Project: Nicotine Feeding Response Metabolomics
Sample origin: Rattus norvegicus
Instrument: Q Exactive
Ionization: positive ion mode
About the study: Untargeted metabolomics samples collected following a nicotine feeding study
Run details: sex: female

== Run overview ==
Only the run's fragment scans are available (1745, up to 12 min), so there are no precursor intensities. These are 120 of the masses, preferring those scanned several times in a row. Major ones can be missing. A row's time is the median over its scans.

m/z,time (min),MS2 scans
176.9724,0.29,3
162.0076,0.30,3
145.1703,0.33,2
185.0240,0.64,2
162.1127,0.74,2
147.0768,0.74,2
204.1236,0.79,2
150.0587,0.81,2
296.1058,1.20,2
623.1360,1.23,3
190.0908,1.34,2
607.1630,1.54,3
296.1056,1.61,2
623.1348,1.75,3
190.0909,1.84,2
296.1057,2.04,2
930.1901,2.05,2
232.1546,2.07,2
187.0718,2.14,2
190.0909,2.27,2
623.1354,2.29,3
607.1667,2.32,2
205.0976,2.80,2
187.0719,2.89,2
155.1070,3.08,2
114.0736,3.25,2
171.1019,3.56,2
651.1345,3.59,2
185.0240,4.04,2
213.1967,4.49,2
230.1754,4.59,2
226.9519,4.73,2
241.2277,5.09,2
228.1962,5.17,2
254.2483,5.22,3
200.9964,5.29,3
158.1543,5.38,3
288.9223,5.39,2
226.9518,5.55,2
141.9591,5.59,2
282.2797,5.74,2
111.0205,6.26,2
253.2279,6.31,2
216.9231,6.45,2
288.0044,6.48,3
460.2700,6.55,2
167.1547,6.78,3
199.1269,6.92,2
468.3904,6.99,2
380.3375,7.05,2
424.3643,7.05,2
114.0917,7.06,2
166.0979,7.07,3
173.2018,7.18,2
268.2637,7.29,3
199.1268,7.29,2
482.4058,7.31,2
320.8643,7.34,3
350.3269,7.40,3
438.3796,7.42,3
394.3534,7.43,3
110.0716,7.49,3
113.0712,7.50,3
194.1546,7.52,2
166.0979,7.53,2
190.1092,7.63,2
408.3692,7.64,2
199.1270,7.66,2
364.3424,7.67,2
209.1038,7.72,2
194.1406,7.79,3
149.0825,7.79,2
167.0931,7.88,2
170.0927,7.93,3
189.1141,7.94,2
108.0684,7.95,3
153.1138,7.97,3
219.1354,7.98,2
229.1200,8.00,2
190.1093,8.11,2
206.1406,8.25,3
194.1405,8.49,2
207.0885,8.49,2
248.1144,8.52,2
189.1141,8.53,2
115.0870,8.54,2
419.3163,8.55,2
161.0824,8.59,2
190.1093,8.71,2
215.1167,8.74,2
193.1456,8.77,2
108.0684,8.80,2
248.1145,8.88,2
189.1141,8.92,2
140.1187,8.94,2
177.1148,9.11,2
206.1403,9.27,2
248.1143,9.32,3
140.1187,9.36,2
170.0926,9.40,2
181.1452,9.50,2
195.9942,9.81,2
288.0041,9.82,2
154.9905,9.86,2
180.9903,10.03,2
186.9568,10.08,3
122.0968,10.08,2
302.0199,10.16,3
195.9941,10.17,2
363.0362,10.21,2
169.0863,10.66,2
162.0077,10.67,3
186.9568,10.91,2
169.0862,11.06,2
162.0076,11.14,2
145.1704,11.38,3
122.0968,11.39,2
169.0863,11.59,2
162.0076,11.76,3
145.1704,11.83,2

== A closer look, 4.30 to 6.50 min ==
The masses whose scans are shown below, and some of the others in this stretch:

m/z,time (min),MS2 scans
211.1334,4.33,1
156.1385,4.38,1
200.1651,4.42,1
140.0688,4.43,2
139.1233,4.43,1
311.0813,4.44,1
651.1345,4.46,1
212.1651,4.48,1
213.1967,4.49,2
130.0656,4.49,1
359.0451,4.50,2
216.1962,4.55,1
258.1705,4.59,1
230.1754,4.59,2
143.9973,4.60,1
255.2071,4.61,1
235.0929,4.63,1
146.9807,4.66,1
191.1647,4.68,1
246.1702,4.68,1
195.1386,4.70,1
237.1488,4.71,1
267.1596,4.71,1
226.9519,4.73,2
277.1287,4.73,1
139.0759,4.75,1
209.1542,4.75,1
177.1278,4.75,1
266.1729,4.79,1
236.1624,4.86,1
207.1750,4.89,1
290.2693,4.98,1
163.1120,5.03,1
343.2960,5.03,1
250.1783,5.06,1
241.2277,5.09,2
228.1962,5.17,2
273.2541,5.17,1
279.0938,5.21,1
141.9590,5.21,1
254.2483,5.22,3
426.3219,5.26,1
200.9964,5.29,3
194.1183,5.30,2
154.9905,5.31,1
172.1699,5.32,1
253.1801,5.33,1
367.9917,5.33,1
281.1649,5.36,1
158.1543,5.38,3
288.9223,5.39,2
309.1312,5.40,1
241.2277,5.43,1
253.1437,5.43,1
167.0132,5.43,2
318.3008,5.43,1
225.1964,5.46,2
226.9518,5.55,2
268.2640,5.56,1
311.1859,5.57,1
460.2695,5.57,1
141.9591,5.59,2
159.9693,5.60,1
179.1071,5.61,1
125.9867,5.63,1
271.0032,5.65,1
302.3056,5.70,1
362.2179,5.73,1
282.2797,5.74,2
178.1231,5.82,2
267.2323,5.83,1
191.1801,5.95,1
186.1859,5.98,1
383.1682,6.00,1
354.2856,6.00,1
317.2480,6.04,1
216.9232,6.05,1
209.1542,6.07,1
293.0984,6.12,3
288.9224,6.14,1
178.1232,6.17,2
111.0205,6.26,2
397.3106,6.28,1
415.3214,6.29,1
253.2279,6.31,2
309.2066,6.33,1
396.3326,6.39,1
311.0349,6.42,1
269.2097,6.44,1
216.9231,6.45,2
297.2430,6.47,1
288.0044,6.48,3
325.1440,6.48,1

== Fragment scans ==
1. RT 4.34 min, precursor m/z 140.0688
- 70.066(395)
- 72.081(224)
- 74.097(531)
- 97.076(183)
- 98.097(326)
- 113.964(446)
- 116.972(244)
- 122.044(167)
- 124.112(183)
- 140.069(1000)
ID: Small ions: 72.081 C4H10N+, 70.066 C4H8N+. Possible markers: 70.066 (proline immonium). No formula scored well. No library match.

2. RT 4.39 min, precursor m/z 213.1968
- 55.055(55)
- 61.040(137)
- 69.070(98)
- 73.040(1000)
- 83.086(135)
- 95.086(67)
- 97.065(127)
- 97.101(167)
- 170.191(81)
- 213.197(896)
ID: C12H25N2O+; most likely C12H24N2O as [M+H]+. No structure assigned.
Assigned peaks: 213.197: C12H25N2O+ precursor | 170.191: C11H24N+ (loss of HNCO) | 97.101: C7H13+ (loss of C5H12N2O) | 97.065: C6H9O+ (loss of C6H16N2) | 95.086: C7H11+ (loss of C5H14N2O) | 83.086: C6H11+ (loss of C6H14N2O) | 73.040: C2H5N2O+ (loss of C10H20) | 69.070: C5H9+ (loss of C7H16N2O) | 55.055: C4H7+ (loss of C8H18N2O)

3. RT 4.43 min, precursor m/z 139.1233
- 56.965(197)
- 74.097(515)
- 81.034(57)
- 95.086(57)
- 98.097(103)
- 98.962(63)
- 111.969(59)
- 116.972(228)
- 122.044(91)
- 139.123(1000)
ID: Best ion formula, uncertain: C8H15N2+. This spectrum alone may not be enough to confirm it.

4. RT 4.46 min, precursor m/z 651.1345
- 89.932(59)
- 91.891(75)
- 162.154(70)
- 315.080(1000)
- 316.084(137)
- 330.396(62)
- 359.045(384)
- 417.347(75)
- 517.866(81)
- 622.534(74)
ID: Ranked ion formulas (unconfirmed): C32H32BrN2O8+ 0.12. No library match.

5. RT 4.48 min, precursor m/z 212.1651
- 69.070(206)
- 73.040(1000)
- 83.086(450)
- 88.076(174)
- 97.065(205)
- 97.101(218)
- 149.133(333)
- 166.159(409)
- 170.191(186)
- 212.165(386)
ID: Composition C12H22NO2+; not identified further.
Assigned peaks: 212.165: C12H22NO2+ precursor | 166.159: C11H20N+ (loss of CH2O2) | 149.133: C11H17+ (loss of CH5NO2) | 97.101: C7H13+ (loss of C5H9NO2) | 97.065: C6H9O+ (loss of C6H13NO) | 88.076: C4H10NO+ (loss of C8H12O) | 83.086: C6H11+ (loss of C6H11NO2) | 69.070: C5H9+ (loss of C7H13NO2)

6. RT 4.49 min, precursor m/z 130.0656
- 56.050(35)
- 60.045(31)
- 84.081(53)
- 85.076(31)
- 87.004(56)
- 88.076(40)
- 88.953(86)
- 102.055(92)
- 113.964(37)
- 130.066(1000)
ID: Best ion formula, uncertain: C9H8N+. Possibly formed in the source.

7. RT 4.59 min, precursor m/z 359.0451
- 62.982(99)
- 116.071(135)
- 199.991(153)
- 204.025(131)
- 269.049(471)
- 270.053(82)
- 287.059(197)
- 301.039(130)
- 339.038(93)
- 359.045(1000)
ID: Losses from the precursor: HF to 339.038. Small ions: 116.071 C5H10NO2+. No formula scored well. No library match.

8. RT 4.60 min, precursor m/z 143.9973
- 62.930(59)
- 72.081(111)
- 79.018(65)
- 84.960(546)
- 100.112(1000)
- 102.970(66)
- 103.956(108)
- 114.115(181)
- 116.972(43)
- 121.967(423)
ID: Small ions: 79.018 C5H3O+. No formula scored well. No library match.

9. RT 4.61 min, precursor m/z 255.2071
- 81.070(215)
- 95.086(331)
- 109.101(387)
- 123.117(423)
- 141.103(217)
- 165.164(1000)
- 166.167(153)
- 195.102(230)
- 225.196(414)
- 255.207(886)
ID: Best ion formula, uncertain: C14H27N2O2+.
Assigned peaks: 255.207: C14H27N2O2+ precursor | 225.196: C13H25N2O+ (loss of CH2O) | 165.164: C12H21+ (loss of C2H6N2O2) | 141.103: C7H13N2O+ (loss of C7H14O) | 123.117: C9H15+ (loss of C5H12N2O2) | 109.101: C8H13+ (loss of C6H14N2O2) | 95.086: C7H11+ (loss of C7H16N2O2) | 81.070: C6H9+ (loss of C8H18N2O2)

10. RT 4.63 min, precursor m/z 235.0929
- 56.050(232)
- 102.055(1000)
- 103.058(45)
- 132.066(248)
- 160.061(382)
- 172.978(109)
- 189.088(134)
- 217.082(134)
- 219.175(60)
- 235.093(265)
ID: Tentatively Ethylenediaminetriacetic acid, O=C(O)CNCCN(CC(=O)O)CC(=O)O (C8H14N2O6, [M+H]+). Class: Carboxylic acids and derivatives.
Assigned peaks: 235.093: C8H15N2O6+ precursor | 217.082: C8H13N2O5+ (loss of H2O) | 189.088: C7H13N2O4+ (loss of CH2O2) | 160.061: C6H10NO4+ (loss of C2H5NO2) | 132.066: C5H10NO3+ (loss of C3H5NO3) | 102.055: C4H8NO2+ (loss of C4H7NO4) | 56.050: C3H6N+ (loss of C5H9NO6)
Structure candidates for C8H14N2O6 [M+H]+, most likely first: Ethylenediaminetriacetic acid, O=C(O)CNCCN(CC(=O)O)CC(=O)O, p=70% | other, p=30%

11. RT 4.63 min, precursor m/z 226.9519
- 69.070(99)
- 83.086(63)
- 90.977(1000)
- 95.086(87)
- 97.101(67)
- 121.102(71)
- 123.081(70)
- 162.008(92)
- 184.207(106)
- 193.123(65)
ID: Reads as salt cluster ion.

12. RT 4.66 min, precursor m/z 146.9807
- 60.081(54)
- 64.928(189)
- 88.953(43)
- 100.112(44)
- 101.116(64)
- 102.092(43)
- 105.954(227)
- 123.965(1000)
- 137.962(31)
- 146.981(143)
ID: Reads as inorganic or metal-containing ion.

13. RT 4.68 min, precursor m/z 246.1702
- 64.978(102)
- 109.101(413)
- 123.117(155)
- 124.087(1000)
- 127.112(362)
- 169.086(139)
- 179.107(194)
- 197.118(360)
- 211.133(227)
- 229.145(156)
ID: C12H24NO4+; most likely C12H20O4 as [M+NH4]+. No structure assigned.
Assigned peaks: 229.145: C12H21O4+ (loss of NH3) | 211.133: C12H19O3+ (loss of H2O + NH3) | 197.118: C11H17O3+ | 179.107: C11H15O2+ | 169.086: C9H13O3+ | 127.112: C8H15O+ (loss of C4H9NO3) | 123.117: C9H15+ (loss of C3H9NO4) | 109.101: C8H13+ (loss of C4H11NO4)

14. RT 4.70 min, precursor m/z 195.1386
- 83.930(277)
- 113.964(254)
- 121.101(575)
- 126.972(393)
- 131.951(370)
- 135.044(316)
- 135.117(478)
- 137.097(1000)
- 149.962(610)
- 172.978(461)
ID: C12H19O2+; most likely C12H18O2 as [M+H]+. No structure assigned.

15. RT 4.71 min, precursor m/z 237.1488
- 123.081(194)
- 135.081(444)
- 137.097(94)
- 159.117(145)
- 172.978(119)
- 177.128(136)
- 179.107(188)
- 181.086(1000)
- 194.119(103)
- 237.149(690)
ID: C14H21O3+; most likely C14H20O3 as [M+H]+. No structure assigned.
Assigned peaks: 237.149: C14H21O3+ precursor | 181.086: C10H13O3+ (loss of C4H8) | 179.107: C11H15O2+ (loss of C3H6O) | 177.128: C12H17O+ (loss of C2H4O2) | 159.117: C12H15+ (loss of C2H6O3) | 137.097: C9H13O+ (loss of C5H8O2) | 135.081: C9H11O+ (loss of C5H10O2) | 123.081: C8H11O+ (loss of C6H10O2)

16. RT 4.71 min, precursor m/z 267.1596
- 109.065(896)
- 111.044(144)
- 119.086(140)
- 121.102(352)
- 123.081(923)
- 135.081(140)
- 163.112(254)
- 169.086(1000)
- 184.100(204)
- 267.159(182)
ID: Composition C15H23O4+; not identified further.
Assigned peaks: 267.159: C15H23O4+ precursor | 169.086: C9H13O3+ (loss of C6H10O) | 163.112: C11H15O+ (loss of C4H8O3) | 135.081: C9H11O+ (loss of C6H12O3) | 123.081: C8H11O+ (loss of C7H12O3) | 121.102: C9H13+ (loss of C6H10O4) | 119.086: C9H11+ (loss of C6H12O4) | 111.044: C6H7O2+ (loss of C9H16O2) | 109.065: C7H9O+ (loss of C8H14O3)

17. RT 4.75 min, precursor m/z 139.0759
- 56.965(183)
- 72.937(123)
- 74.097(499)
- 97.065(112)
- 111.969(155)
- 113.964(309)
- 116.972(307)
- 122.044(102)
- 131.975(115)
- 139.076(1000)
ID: Best ion formula, uncertain: C8H11O2+. This spectrum alone may not be enough to confirm it.

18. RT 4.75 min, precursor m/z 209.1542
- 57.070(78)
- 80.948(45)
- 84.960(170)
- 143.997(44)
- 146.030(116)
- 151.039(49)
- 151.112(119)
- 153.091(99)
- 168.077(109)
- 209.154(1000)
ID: Composition C13H21O2+; not identified further. This scan alone may not settle the call.

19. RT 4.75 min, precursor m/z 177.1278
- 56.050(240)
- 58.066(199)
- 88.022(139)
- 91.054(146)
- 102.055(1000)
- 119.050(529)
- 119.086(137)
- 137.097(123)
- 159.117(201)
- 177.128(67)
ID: Appears at about the same time as scan 14, and together they fit one molecule, C12H18O2, as [M+H]+ there and [M+H-H2O]+ here. That would make the ion C12H17O+.

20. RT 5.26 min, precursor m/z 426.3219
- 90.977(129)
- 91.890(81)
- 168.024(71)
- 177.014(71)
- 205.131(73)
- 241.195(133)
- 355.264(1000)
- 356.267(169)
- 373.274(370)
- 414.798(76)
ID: C24H44NO5+; most likely C24H40O5 as [M+NH4]+. No structure assigned.
Assigned peaks: 373.274: C24H37O3+ (loss of 2 H2O + NH3) | 355.264: C24H35O2+
Structure candidates for C24H40O5 [M+NH4]+, most likely first: 1,3,12-Trihydroxycholan-24-oic acid, CC(CCC(=O)O)C1CCC2C3CCC4CC(O)CC(O)C4(C)C3CC(O)C12C, p=5% | 1beta,3alpha,7alpha-Trihydroxy-5beta-cholan-24-oic Acid, CC(CCC(=O)O)C1CCC2C3C(O)CC4CC(O)CC(O)C4(C)C3CCC12C, p=4% | cholic acid, CC(CCC(=O)O)C1CCC2C3C(O)CC4CC(O)CCC4(C)C3CC(O)C12C, p=4% | other, p=87%

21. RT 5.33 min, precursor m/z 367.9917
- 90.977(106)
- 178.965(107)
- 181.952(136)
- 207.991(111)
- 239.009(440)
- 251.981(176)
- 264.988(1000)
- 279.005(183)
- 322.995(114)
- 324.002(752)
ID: Reads as metal adduct ion.

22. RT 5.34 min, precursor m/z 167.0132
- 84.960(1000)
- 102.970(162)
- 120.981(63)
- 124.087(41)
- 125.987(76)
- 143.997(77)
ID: Reads as inorganic or metal-containing ion.

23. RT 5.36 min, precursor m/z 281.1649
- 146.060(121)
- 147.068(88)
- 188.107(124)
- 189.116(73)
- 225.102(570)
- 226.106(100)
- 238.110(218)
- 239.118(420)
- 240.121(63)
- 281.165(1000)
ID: Best ion formula, uncertain: C18H21N2O+.
Assigned peaks: 281.165: C18H21N2O+ precursor | 239.118: C15H15N2O+ (loss of C3H6) | 238.110: C15H14N2O+• | 225.102: C14H13N2O+ (loss of C4H8) | 189.116: C12H15NO+• | 188.107: C12H14NO+ (loss of C6H7N) | 147.068: C9H9NO+• | 146.060: C9H8NO+ (loss of C9H13N)

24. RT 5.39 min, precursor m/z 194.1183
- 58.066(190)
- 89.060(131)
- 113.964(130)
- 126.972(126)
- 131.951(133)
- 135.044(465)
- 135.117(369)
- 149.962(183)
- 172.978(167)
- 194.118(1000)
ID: C11H16NO2+; most likely C11H15NO2 as [M+H]+. No structure assigned. This scan alone may not settle the call.
Assigned peaks: 194.118: C11H16NO2+ precursor | 135.117: C10H15+ (loss of CHNO2) | 135.044: C8H7O2+ (loss of C3H9N) | 58.066: C3H8N+ (loss of C8H8O2)

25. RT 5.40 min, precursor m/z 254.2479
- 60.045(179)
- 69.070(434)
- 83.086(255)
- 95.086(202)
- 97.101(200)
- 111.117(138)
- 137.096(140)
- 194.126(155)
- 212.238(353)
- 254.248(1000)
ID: C16H32NO+; most likely C16H31NO as [M+H]+. No structure assigned.
Assigned peaks: 254.248: C16H32NO+ precursor | 212.238: C14H30N+ (loss of C2H2O) | 137.096: C9H13O+ | 111.117: C8H15+ (loss of C8H17NO) | 97.101: C7H13+ (loss of C9H19NO) | 95.086: C7H11+ (loss of C9H21NO) | 83.086: C6H11+ (loss of C10H21NO) | 69.070: C5H9+ (loss of C11H23NO) | 60.045: C2H6NO+ (loss of C14H26)
Structure candidates for C16H31NO [M+H]+, most likely first: N-[(E)-tetradec-2-enyl]acetamide, CCCCCCCCCCCC=CCNC(C)=O, p=22% | other, p=78%

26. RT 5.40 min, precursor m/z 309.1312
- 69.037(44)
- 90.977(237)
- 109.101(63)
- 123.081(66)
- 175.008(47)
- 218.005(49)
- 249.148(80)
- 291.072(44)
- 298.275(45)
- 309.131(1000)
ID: Best ion formula, uncertain: C14H22NaO6+. Another ion of the same compound would help confirm this.

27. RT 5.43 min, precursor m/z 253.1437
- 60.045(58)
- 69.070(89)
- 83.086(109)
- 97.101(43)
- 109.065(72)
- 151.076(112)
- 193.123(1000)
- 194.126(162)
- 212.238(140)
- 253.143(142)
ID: C14H21O4+; most likely C14H20O4 as [M+H]+. No structure assigned.
Assigned peaks: 253.143: C14H21O4+ precursor | 193.123: C12H17O2+ (loss of C2H4O2) | 151.076: C9H11O2+ (loss of C5H10O2) | 109.065: C7H9O+ (loss of C7H12O3) | 97.101: C7H13+ (loss of C7H8O4) | 83.086: C6H11+ (loss of C8H10O4) | 69.070: C5H9+ (loss of C9H12O4)

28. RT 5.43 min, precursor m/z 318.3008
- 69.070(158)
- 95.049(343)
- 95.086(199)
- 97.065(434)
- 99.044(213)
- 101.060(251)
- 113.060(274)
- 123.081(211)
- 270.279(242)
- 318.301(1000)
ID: Best ion formula, uncertain: C18H40NO3+.
Assigned peaks: 318.301: C18H40NO3+ precursor | 270.279: C17H36NO+ (loss of CH4O2) | 123.081: C8H11O+ | 113.060: C6H9O2+ | 101.060: C5H9O2+ | 99.044: C5H7O2+ | 97.065: C6H9O+ | 95.086: C7H11+ | 95.049: C6H7O+ | 69.070: C5H9+

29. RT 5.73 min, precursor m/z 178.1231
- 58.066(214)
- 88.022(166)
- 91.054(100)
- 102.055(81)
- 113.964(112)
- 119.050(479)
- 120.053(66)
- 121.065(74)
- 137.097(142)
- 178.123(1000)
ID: Composition C11H16NO+; not identified further.
Assigned peaks: 178.123: C11H16NO+ precursor | 137.097: C9H13O+ (loss of C2H3N) | 121.065: C8H9O+ (loss of C3H7N) | 119.050: C8H7O+ (loss of C3H9N) | 91.054: C7H7+ (loss of C4H9NO) | 58.066: C3H8N+ (loss of C8H8O)
Structure candidates for C11H16NO [M]+, most likely first: (2-formylphenyl)methyl-trimethylazanium, C[N+](C)(C)Cc1ccccc1C=O, p=8% | [(E)-2-(4-hydroxyphenyl)ethenyl]-trimethylazanium, C[N+](C)(C)C=Cc1ccc(O)cc1, p=5% | other, p=87%

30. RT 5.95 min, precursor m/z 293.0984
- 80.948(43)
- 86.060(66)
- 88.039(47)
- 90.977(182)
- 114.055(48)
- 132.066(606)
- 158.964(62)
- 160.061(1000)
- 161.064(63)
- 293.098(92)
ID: C10H16N2O8, seen as [M+H]+. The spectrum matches EDTA, C(=O)(O)CN(CCN(CC(=O)O)CC(=O)O)CC(=O)O (MSI level 2). (Organic acids and derivatives / Carboxylic acids and derivatives).
Assigned peaks: 293.098: C10H17N2O8+ precursor | 160.061: C6H10NO4+ (piece *CCN(CC(=O)O)CC(=O)O) | 132.066: C5H10NO3+ (loss of C5H7NO5) | 114.055: C5H8NO2+ (loss of C5H9NO6) | 88.039: C3H6NO2+ | 86.060: C4H8NO+

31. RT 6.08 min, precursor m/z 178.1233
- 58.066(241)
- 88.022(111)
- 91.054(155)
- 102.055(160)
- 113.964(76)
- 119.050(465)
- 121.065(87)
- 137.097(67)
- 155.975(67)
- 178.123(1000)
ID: Composition C11H16NO+; not identified further.
Assigned peaks: 178.123: C11H16NO+ precursor | 137.097: C9H13O+ (loss of C2H3N) | 121.065: C8H9O+ (loss of C3H7N) | 119.050: C8H7O+ (loss of C3H9N) | 91.054: C7H7+ (loss of C4H9NO) | 58.066: C3H8N+ (loss of C8H8O)
Structure candidates for C11H16NO [M]+, most likely first: trimethyl(phenacyl)azanium, C[N+](C)(C)CC(=O)c1ccccc1, p=26% | (2-formylphenyl)methyl-trimethylazanium, C[N+](C)(C)Cc1ccccc1C=O, p=20% | (3-formylphenyl)methyl-trimethylazanium, C[N+](C)(C)Cc1cccc(C=O)c1, p=13% | [(E)-2-(4-hydroxyphenyl)ethenyl]-trimethylazanium, C[N+](C)(C)C=Cc1ccc(O)cc1, p=12% | (4-formylphenyl)methyl-trimethylazanium, C[N+](C)(C)Cc1ccc(C=O)cc1, p=5% | other, p=24%

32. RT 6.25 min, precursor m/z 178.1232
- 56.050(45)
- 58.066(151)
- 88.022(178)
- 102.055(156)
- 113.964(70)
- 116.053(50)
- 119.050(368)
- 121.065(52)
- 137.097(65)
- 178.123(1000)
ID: Composition C11H16NO+; not identified further.
Assigned peaks: 178.123: C11H16NO+ precursor | 137.097: C9H13O+ (loss of C2H3N) | 121.065: C8H9O+ (loss of C3H7N) | 119.050: C8H7O+ (loss of C3H9N) | 58.066: C3H8N+ (loss of C8H8O) | 56.050: C3H6N+ (loss of C8H10O)
Structure candidates for C11H16NO [M]+, most likely first: (2-formylphenyl)methyl-trimethylazanium, C[N+](C)(C)Cc1ccccc1C=O, p=8% | [(E)-2-(4-hydroxyphenyl)ethenyl]-trimethylazanium, C[N+](C)(C)C=Cc1ccc(O)cc1, p=5% | other, p=87%

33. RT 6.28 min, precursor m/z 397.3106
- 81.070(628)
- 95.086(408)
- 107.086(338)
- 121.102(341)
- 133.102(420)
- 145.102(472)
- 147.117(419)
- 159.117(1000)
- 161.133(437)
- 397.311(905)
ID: Composition C27H41O2+; not identified further. Class: Steroids and steroid derivatives.
Assigned peaks: 397.311: C27H41O2+ precursor | 161.133: C12H17+ | 159.117: C12H15+ | 147.117: C11H15+ | 145.102: C11H13+ | 133.102: C10H13+ | 121.102: C9H13+ | 107.086: C8H11+ | 95.086: C7H11+ | 81.070: C6H9+

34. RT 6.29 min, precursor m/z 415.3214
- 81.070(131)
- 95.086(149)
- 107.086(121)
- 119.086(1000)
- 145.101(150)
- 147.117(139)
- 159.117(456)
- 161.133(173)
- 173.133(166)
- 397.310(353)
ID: Level 3: related to the [M+H-2H2O]+ ion of 1beta,3alpha,7alpha-Trihydroxy-5beta-cholan-24-oic Acid, CC(CCC(=O)O)C1CCC2C3C(O)CC4CC(O)CC(O)C4(C)C3CCC12C, with +C3H6 (+42.0470 Da). 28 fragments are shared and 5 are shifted. Ion formula C27H43O3+. The scaffold is a hypothesis.
Assigned peaks: 397.310: C27H41O2+ (loss of H2O) | 173.133: C13H17+ | 161.133: C12H17+ | 159.117: C12H15+ | 147.117: C11H15+ | 145.101: C11H13+ | 119.086: C9H11+ | 107.086: C8H11+ | 95.086: C7H11+

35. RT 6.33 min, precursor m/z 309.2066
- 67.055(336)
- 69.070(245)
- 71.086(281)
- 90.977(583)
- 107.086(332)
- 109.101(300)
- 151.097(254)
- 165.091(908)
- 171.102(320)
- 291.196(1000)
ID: C18H29O4+; most likely C18H28O4 as [M+H]+. No structure assigned.
Assigned peaks: 291.196: C18H27O3+ (loss of H2O) | 171.102: C9H15O3+ (loss of C9H14O) | 165.091: C10H13O2+ (loss of C8H16O2) | 151.097: C6H15O4+ (loss of C12H14) | 109.101: C8H13+ | 107.086: C8H11+ | 71.086: C5H11+ | 69.070: C5H9+ | 67.055: C5H7+

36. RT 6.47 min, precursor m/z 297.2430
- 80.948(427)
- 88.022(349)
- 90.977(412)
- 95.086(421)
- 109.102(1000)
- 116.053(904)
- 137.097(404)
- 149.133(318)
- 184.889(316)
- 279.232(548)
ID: Composition C18H33O3+; not identified further.
Assigned peaks: 279.232: C18H31O2+ (loss of H2O) | 149.133: C11H17+ (loss of C7H16O3) | 137.097: C9H13O+ (loss of C9H20O2) | 109.102: C8H13+ (loss of C10H20O3) | 95.086: C7H11+

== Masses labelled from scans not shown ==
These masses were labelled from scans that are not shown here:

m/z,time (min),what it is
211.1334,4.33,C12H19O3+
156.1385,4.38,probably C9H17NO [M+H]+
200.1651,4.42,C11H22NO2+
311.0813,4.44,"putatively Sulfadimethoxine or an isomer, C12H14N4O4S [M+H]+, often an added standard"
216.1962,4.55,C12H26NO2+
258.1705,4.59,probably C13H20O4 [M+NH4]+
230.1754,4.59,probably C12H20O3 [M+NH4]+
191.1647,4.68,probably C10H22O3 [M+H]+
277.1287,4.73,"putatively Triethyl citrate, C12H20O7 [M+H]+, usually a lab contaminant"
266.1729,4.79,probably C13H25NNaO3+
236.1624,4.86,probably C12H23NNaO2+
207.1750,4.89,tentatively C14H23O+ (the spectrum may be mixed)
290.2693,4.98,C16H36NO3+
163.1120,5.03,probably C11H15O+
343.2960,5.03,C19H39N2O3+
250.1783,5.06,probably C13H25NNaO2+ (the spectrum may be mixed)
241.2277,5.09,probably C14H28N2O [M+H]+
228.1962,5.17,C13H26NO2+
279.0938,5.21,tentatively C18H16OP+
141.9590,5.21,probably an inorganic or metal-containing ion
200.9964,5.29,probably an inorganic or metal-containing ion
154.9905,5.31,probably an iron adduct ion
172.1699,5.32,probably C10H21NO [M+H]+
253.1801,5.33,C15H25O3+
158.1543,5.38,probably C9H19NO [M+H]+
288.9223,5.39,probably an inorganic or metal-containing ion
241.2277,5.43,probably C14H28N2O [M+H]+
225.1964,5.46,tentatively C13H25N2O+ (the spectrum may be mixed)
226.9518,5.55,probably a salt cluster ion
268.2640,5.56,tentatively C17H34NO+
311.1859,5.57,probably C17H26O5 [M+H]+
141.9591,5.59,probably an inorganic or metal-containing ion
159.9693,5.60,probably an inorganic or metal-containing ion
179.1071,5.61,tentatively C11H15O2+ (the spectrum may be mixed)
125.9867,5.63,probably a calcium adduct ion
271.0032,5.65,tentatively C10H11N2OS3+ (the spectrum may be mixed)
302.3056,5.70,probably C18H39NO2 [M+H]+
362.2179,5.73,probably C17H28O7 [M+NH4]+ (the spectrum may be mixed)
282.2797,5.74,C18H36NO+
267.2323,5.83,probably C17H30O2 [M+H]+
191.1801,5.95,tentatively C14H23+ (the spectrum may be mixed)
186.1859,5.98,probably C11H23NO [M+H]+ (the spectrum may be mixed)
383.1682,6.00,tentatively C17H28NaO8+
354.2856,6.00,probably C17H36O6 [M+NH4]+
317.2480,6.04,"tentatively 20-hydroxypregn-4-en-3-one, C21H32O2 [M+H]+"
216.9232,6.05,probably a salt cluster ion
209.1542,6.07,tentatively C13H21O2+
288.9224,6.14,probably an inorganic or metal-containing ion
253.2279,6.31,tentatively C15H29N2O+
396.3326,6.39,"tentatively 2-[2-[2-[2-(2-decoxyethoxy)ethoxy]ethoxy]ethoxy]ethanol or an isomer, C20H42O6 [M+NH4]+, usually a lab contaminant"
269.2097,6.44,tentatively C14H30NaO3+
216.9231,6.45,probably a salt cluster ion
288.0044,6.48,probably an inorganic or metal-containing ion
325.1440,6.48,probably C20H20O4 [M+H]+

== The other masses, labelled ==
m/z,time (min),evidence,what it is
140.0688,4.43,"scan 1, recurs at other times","unknown (perhaps background, or a peak's tail)"
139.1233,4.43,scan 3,tentatively C8H15N2+
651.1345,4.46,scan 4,unknown
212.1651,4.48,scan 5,C12H22NO2+
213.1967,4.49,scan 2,probably C12H24N2O [M+H]+
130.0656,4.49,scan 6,tentatively C9H8N+
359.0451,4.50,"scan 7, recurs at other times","unknown (perhaps background, or a peak's tail)"
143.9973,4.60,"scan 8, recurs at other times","unknown (perhaps background, or a peak's tail)"
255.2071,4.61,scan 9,tentatively C14H27N2O2+
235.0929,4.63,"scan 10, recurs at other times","tentatively Ethylenediaminetriacetic acid, C8H14N2O6 [M+H]+ (perhaps background, or a peak's tail)"
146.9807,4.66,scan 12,probably an inorganic or metal-containing ion
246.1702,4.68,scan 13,probably C12H20O4 [M+NH4]+
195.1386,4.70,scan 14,probably C12H18O2 [M+H]+
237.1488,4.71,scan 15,probably C14H20O3 [M+H]+
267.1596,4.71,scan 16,C15H23O4+
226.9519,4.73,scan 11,probably a salt cluster ion
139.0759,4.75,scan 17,tentatively C8H11O2+
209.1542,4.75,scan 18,probably C13H21O2+
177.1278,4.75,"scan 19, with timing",probably [M+H-H2O]+ of the molecule that gives 195.1386 (C12H18O2)
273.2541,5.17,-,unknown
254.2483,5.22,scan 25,probably C16H31NO [M+H]+
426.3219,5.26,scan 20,probably C24H40O5 [M+NH4]+
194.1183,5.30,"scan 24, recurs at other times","probably C11H15NO2 [M+H]+ (perhaps background, or a peak's tail)"
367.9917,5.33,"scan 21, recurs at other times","probably a metal adduct ion (perhaps background, or a peak's tail)"
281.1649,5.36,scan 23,tentatively C18H21N2O+
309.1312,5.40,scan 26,tentatively C14H22NaO6+
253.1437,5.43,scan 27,probably C14H20O4 [M+H]+
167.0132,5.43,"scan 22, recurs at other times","probably an inorganic or metal-containing ion (perhaps background, or a peak's tail)"
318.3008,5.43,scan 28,tentatively C18H40NO3+
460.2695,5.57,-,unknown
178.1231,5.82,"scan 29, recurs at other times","C11H16NO+ (perhaps background, or a peak's tail)"
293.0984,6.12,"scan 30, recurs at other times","putatively EDTA, C10H16N2O8 [M+H]+, usually a lab contaminant (perhaps background, or a peak's tail)"
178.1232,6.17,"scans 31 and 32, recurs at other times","C11H16NO+ (perhaps background, or a peak's tail)"
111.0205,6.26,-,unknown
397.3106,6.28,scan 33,C27H41O2+
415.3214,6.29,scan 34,C27H43O3+
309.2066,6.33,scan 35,probably C18H28O4 [M+H]+
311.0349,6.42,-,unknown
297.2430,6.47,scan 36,C18H33O3+

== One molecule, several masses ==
- At 4.70 min, 2 masses probably come from one molecule, C12H18O2: 195.1386 [M+H]+ and 177.1278 [M+H-H2O]+.